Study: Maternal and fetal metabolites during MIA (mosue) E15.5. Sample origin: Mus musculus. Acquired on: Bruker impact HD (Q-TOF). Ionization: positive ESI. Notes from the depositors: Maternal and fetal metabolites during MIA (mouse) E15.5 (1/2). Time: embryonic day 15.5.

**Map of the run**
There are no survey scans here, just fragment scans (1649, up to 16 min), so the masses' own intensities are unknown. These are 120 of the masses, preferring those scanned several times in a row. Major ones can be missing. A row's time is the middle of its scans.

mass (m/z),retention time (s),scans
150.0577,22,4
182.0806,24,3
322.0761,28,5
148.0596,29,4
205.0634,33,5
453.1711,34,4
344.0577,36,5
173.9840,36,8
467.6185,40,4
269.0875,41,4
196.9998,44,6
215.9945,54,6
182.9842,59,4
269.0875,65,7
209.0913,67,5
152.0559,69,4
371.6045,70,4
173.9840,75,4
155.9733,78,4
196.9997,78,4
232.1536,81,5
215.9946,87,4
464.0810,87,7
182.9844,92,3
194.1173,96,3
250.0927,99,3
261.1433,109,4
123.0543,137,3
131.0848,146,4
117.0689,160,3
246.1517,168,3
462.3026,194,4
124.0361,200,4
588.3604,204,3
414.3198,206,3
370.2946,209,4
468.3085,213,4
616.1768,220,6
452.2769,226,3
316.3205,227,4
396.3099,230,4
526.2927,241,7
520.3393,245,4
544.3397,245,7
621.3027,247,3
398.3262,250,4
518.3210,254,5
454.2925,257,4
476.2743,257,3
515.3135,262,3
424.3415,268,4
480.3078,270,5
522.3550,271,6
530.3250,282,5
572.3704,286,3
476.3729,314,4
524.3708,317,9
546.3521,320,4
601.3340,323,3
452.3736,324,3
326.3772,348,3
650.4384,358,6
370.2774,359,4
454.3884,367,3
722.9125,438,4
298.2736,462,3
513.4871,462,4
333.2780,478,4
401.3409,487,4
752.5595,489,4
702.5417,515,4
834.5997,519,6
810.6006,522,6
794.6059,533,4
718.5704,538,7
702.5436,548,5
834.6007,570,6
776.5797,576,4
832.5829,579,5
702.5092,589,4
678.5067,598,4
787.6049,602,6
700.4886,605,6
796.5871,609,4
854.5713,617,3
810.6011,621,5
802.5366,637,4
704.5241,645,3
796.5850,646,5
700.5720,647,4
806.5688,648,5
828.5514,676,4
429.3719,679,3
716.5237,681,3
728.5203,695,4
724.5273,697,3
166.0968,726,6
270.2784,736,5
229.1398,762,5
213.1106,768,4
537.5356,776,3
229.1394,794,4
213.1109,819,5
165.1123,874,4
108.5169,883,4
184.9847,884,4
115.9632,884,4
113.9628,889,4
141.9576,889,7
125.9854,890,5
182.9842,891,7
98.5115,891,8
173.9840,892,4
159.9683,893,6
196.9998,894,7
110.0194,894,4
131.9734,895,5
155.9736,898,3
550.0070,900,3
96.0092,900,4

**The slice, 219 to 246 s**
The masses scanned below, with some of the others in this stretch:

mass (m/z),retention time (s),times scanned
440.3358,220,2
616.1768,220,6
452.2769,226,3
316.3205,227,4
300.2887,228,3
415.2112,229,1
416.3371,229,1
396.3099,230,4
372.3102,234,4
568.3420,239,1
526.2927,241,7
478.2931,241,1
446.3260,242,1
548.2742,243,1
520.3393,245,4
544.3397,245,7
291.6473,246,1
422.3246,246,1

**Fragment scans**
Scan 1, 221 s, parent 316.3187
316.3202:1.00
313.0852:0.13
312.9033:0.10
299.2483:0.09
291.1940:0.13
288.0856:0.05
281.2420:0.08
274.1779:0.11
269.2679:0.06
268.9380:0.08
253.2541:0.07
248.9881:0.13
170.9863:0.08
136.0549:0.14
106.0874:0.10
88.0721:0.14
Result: Ion formula probably C19H42NO2+. A better scan would help confirm this.

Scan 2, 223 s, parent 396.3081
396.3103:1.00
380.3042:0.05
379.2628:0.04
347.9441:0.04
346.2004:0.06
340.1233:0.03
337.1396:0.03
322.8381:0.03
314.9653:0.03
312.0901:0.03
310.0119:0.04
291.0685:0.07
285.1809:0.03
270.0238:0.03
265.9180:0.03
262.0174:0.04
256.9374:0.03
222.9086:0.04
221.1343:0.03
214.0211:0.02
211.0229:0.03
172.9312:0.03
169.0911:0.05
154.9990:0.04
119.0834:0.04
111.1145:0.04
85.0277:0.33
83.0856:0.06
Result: Ion formula probably C23H42NO4+. A better scan would help confirm this.

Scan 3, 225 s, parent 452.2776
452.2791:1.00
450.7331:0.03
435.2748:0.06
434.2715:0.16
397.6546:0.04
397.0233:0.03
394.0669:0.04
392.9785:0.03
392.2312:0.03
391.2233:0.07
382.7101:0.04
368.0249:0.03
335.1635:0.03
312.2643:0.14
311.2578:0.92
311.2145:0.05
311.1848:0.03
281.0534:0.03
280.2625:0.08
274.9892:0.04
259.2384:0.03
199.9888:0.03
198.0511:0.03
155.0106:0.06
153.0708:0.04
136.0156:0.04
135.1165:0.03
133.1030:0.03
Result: Level 3: LPE 16:1 | C21H42NO7P | [M+H]+.
Peak assignments:
- 452.2791: C21H43NO7P+ (precursor)
- 391.2233: C19H36O6P+ (C2H7NO lost)
- 311.2578: C19H35O3+
- 280.2625: C18H34NO+
- 155.0106: C3H8O5P+
- 136.0156: C3H7NO3P+

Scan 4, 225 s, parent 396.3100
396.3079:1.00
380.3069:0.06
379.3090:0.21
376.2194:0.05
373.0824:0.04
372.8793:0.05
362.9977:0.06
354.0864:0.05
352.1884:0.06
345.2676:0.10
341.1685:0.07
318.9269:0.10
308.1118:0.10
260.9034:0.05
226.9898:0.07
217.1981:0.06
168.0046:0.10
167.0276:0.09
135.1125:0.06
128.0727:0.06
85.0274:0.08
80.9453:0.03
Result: Ion formula probably C23H42NO4+. A better scan would help confirm this.

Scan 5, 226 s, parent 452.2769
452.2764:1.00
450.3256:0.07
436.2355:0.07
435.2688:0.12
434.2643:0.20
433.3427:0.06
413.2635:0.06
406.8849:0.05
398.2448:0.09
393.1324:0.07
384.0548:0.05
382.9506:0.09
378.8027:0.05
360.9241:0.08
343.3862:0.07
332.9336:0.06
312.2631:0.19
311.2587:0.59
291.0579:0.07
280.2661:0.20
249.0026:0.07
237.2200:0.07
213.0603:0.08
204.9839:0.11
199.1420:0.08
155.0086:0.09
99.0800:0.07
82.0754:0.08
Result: LPE 16:1, C21H42NO7P, [M+H]+; lysophosphatidylethanolamine by its class-specific fragments.
Peak assignments:
- 452.2764: C21H43NO7P+ (precursor)
- 434.2643: C21H41NO6P+ (H2O lost)
- 413.2635: C19H42O7P+ (C2HN lost)
- 398.2448: C21H37NO4P+ (3 H2O lost)
- 237.2200: C16H29O+
- 155.0086: C3H8O5P+
- 99.0800: C6H11O+

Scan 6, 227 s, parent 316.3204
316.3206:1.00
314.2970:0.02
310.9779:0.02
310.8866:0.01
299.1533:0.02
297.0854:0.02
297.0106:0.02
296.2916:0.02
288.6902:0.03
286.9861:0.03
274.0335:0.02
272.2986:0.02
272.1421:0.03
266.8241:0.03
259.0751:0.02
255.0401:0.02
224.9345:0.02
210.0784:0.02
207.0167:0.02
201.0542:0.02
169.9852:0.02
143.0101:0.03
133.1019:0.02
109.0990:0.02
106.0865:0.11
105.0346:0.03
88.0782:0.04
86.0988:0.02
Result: Ion formula probably C19H42NO2+.

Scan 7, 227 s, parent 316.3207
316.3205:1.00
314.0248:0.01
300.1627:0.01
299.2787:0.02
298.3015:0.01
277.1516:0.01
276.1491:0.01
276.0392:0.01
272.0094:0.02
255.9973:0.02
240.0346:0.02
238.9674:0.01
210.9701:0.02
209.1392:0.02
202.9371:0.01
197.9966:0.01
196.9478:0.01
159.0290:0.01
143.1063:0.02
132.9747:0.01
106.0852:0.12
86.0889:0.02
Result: Ion formula probably C19H42NO2+.

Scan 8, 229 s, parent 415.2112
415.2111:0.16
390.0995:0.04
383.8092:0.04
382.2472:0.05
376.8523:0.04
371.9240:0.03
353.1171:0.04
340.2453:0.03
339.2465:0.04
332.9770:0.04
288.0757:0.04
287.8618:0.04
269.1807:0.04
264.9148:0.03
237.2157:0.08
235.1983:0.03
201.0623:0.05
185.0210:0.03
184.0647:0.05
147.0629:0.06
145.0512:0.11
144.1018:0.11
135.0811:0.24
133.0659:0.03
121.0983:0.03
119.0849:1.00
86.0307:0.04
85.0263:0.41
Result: Ion formula probably C24H31O6+. Estimated probability 0.57.
Possible structures (probability):
- CCc1ccc(C2OC3COC(c4ccc(CC)cc4)OC3C(C(O)CO)O2)cc1 as [M+H]+ (14%)
- Dimethyldibenzylidene sorbitol, Cc1ccc(C2OC3COC(c4ccc(C)c(C)c4)OC3C(C(O)CO)O2)cc1C as [M+H]+ (8%)
- Cc1ccc(C2OC3COC(c4ccc(C)cc4C)OC3C(C(O)CO)O2)c(C)c1 as [M+H]+ (4%)
- Schizandrin, COc1cc2c(c(OC)c1OC)-c1c(cc(OC)c(OC)c1OC)CC(C)(O)C(C)C2 as [M+H-H2O]+ (4%)
- other (70%)
Peak assignments:
- 415.2111: C24H31O6+ (precursor)
- 119.0849: C9H11+

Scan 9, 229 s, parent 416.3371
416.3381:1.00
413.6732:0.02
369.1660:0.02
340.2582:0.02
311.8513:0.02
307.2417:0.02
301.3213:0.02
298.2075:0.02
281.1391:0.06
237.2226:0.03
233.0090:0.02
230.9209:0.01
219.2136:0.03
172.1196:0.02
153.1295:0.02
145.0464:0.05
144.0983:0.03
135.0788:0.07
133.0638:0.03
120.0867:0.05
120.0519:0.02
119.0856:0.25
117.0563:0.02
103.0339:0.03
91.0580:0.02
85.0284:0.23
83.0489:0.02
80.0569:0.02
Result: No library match. Formula candidates: C23H46NO5+, score 0.56. Assuming C23H46NO5+: assigned ions: 135.0788 C9H11O+, 133.0638 C9H9O+, 119.0856 C9H11+, 85.0284 C4H5O2+, 83.0489 C5H7O+.

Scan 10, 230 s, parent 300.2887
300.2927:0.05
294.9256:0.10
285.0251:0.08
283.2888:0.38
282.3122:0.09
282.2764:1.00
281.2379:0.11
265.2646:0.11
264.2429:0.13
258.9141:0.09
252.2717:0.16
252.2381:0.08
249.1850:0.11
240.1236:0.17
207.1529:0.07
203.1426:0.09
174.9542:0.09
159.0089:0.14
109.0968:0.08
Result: Ion C18H38NO2+, likely [M+H]+ of C18H37NO2; structure open.

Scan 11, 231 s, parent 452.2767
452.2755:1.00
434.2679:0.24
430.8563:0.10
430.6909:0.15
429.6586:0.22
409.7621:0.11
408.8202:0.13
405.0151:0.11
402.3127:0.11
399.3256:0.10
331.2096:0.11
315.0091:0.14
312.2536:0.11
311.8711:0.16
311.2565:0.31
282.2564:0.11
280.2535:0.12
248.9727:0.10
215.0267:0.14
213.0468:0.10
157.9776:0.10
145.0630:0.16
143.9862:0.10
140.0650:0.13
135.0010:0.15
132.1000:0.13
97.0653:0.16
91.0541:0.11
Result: Level 3: LPE 16:1 | C21H42NO7P | [M+H]+. The chain is known only by its carbons and double bonds.
Peak assignments:
- 452.2755: C21H43NO7P+ (precursor)
- 312.2536: C18H34NO3+
- 311.2565: C19H35O3+
- 97.0653: C6H9O+
- 91.0541: C7H7+

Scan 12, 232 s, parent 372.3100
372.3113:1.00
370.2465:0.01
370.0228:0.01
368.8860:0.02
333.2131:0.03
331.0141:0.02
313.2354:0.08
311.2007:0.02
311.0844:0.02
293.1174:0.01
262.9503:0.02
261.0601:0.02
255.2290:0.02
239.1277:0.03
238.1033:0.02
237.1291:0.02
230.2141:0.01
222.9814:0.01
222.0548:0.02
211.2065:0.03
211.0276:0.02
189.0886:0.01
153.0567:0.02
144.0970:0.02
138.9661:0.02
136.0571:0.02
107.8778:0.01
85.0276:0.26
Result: Composition C21H42NO4+; not identified further. Estimated probability 0.99. Class: Fatty Acyls.
Peak assignments:
- 372.3113: C21H42NO4+ (precursor)
- 313.2354: C18H33O4+ (C3H9N lost)
- 255.2290: C16H31O2+
- 85.0276: C4H5O2+

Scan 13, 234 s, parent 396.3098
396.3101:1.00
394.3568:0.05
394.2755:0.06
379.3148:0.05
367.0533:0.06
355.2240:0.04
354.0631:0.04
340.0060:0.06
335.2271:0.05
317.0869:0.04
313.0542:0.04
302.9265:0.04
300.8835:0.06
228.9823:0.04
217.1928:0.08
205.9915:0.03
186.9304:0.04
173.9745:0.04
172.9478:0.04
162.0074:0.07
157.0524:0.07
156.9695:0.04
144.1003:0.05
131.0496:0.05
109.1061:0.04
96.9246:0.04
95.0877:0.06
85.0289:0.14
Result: Ion formula probably C23H42NO4+.

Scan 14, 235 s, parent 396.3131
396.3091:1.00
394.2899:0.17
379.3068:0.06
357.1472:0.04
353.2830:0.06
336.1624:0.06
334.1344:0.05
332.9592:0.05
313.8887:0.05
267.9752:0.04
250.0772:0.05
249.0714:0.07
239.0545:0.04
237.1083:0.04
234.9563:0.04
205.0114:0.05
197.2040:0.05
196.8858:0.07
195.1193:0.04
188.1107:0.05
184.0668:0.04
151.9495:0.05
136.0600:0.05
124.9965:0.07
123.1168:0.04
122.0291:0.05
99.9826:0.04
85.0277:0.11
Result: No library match. Formula: undetermined. Small ions: 123.1168 C9H15+, 85.0277 C4H5O2+.

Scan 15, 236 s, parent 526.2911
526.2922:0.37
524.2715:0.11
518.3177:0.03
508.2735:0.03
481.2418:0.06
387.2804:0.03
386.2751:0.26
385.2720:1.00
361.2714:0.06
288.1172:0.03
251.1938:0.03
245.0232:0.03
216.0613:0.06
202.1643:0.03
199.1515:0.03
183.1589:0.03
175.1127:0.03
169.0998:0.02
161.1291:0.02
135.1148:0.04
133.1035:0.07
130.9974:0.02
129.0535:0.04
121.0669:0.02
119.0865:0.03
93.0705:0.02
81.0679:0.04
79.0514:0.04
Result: LPE 22:6, C27H44NO7P, [M+H]+; lysophosphatidylethanolamine by its class-specific fragments.
Peak assignments:
- 526.2922: C27H45NO7P+ (precursor)
- 385.2720: C25H37O3+
- 361.2714: C23H37O3+
- 216.0613: C5H15NO6P+

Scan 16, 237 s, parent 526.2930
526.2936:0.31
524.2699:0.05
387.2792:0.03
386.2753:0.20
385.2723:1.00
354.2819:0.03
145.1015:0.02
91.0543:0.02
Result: [M+H]+ of LPE 22:6, C27H44NO7P (rule-based lipid annotation).
Peak assignments:
- 526.2936: C27H45NO7P+ (precursor)
- 385.2723: C25H37O3+

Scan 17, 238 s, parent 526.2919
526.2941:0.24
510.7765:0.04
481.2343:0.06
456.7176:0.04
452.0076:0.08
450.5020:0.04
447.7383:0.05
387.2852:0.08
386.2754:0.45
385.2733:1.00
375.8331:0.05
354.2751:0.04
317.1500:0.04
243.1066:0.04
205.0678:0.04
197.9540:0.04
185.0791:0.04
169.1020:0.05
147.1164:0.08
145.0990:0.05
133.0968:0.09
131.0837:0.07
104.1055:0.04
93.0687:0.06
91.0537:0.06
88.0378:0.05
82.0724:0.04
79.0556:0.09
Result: Lipid: LPE 22:6 (C27H44NO7P, [M+H]+). The chain is known only by its carbons and double bonds.
Peak assignments:
- 526.2941: C27H45NO7P+ (precursor)
- 481.2343: C25H38O7P+ (C2H7N lost)
- 387.2852: C25H39O3+
- 385.2733: C25H37O3+
- 317.1500: C15H26O5P+
- 147.1164: C11H15+
- 93.0687: C7H9+
- 91.0537: C7H7+

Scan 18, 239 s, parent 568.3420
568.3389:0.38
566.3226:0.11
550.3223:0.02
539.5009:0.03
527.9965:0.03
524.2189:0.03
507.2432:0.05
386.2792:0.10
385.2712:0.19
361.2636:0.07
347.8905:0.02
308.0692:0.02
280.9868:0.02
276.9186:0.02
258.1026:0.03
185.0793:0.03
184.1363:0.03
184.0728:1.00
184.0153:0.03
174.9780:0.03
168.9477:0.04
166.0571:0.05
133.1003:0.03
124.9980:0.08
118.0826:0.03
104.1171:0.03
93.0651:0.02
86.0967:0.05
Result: Composition C30H51NO7P+; not identified further. Estimated probability 0.99. Class: Glycerophospholipids.
Peak assignments:
- 568.3389: C30H51NO7P+ (precursor)
- 386.2792: C21H41NO3P+
- 184.0728: C5H15NO4P+
- 86.0967: C5H12N+

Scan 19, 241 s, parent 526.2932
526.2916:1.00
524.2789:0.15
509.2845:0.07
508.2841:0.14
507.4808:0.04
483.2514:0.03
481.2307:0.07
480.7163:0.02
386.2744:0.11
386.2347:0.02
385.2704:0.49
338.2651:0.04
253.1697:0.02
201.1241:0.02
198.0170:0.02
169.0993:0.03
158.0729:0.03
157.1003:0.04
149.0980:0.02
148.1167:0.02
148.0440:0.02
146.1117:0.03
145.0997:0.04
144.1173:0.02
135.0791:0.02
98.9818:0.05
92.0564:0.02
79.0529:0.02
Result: Composition C27H45NO7P+; not identified further. A better scan would help confirm this.

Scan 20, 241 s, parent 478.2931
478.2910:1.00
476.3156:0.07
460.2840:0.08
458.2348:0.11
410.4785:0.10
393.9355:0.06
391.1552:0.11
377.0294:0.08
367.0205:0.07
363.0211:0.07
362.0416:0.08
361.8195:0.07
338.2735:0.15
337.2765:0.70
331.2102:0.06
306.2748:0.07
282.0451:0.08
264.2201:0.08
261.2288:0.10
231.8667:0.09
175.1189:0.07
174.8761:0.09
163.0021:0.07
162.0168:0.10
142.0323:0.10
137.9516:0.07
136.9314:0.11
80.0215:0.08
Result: Ion formula probably C23H45NO7P+.

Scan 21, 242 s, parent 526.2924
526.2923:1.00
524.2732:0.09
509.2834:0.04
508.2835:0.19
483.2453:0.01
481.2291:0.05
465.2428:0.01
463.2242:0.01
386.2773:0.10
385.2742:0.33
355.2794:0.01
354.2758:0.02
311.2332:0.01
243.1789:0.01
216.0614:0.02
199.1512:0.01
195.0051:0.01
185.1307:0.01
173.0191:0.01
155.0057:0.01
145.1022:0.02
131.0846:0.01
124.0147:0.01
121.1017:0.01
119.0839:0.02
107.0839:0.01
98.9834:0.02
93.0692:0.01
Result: [M+H]+ of LPE 22:6, C27H44NO7P (rule-based lipid annotation).
Peak assignments:
- 526.2923: C27H45NO7P+ (precursor)
- 483.2453: C25H40O7P+ (C2H5N lost)
- 385.2742: C25H37O3+
- 311.2332: C15H36O4P+
- 216.0614: C5H15NO6P+
- 173.0191: C3H10O6P+
- 131.0846: C10H11+
- 119.0839: C9H11+
- 98.9834: H4O4P+

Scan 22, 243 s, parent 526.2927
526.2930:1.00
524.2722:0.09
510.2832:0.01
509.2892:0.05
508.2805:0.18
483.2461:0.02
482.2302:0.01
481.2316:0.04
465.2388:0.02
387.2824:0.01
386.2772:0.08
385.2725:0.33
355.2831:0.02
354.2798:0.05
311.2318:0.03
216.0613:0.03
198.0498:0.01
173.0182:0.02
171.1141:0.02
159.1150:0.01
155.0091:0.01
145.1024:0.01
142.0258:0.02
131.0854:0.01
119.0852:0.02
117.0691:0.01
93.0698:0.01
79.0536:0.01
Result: Lipid: LPE 22:6 (C27H44NO7P, [M+H]+). Double-bond position and branching are not determined.
Peak assignments:
- 526.2930: C27H45NO7P+ (precursor)
- 509.2892: C27H44NO6P+•
- 508.2805: C27H43NO6P+ (H2O lost)
- 483.2461: C25H40O7P+ (C2H5N lost)
- 481.2316: C25H38O7P+ (C2H7N lost)
- 465.2388: C25H38O6P+ (C2H7NO lost)
- 385.2725: C25H37O3+
- 311.2318: C15H36O4P+
- 216.0613: C5H15NO6P+
- 155.0091: C3H8O5P+
- 142.0258: C2H9NO4P+
- 119.0852: C9H11+
- 93.0698: C7H9+

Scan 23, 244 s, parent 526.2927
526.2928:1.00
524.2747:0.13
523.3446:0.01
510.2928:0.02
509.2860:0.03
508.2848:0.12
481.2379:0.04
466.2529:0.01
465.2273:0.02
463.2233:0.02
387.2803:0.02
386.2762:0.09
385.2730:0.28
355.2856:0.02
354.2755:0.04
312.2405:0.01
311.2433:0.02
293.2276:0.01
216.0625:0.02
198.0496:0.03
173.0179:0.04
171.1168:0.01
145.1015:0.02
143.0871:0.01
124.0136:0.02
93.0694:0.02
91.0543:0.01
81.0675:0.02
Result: LPE 22:6, C27H44NO7P, [M+H]+; lysophosphatidylethanolamine by its class-specific fragments. The chain is known only by its carbons and double bonds.
Peak assignments:
- 526.2928: C27H45NO7P+ (precursor)
- 463.2233: C25H36O6P+
- 385.2730: C25H37O3+
- 216.0625: C5H15NO6P+
- 171.1168: C13H15+
- 145.1015: C11H13+
- 93.0694: C7H9+
- 91.0543: C7H7+

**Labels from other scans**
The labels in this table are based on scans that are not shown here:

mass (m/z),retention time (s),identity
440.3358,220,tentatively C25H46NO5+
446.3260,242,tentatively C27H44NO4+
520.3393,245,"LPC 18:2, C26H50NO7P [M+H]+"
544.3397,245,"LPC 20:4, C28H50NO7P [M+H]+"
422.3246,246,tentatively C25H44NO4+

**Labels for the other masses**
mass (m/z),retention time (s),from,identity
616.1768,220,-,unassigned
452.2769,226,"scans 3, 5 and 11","LPE 16:1, C21H42NO7P [M+H]+"
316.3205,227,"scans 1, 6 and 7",tentatively C19H42NO2+
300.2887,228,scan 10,probably C18H37NO2 [M+H]+
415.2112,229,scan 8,tentatively C24H31O6+
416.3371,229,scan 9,unassigned
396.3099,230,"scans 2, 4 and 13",tentatively C23H42NO4+
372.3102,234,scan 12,C21H42NO4+
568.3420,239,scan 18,C30H51NO7P+
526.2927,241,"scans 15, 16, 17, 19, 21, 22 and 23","LPE 22:6, C27H44NO7P [M+H]+"
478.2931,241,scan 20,tentatively C23H45NO7P+
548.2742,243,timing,probably [M+Na]+ of the molecule that gives 526.2927 (LPE 22:6)
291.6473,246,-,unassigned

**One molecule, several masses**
- At 241 s, 2 masses probably come from one molecule, LPE 22:6 (C27H44NO7P): 526.2927 [M+H]+ and 548.2742 [M+Na]+.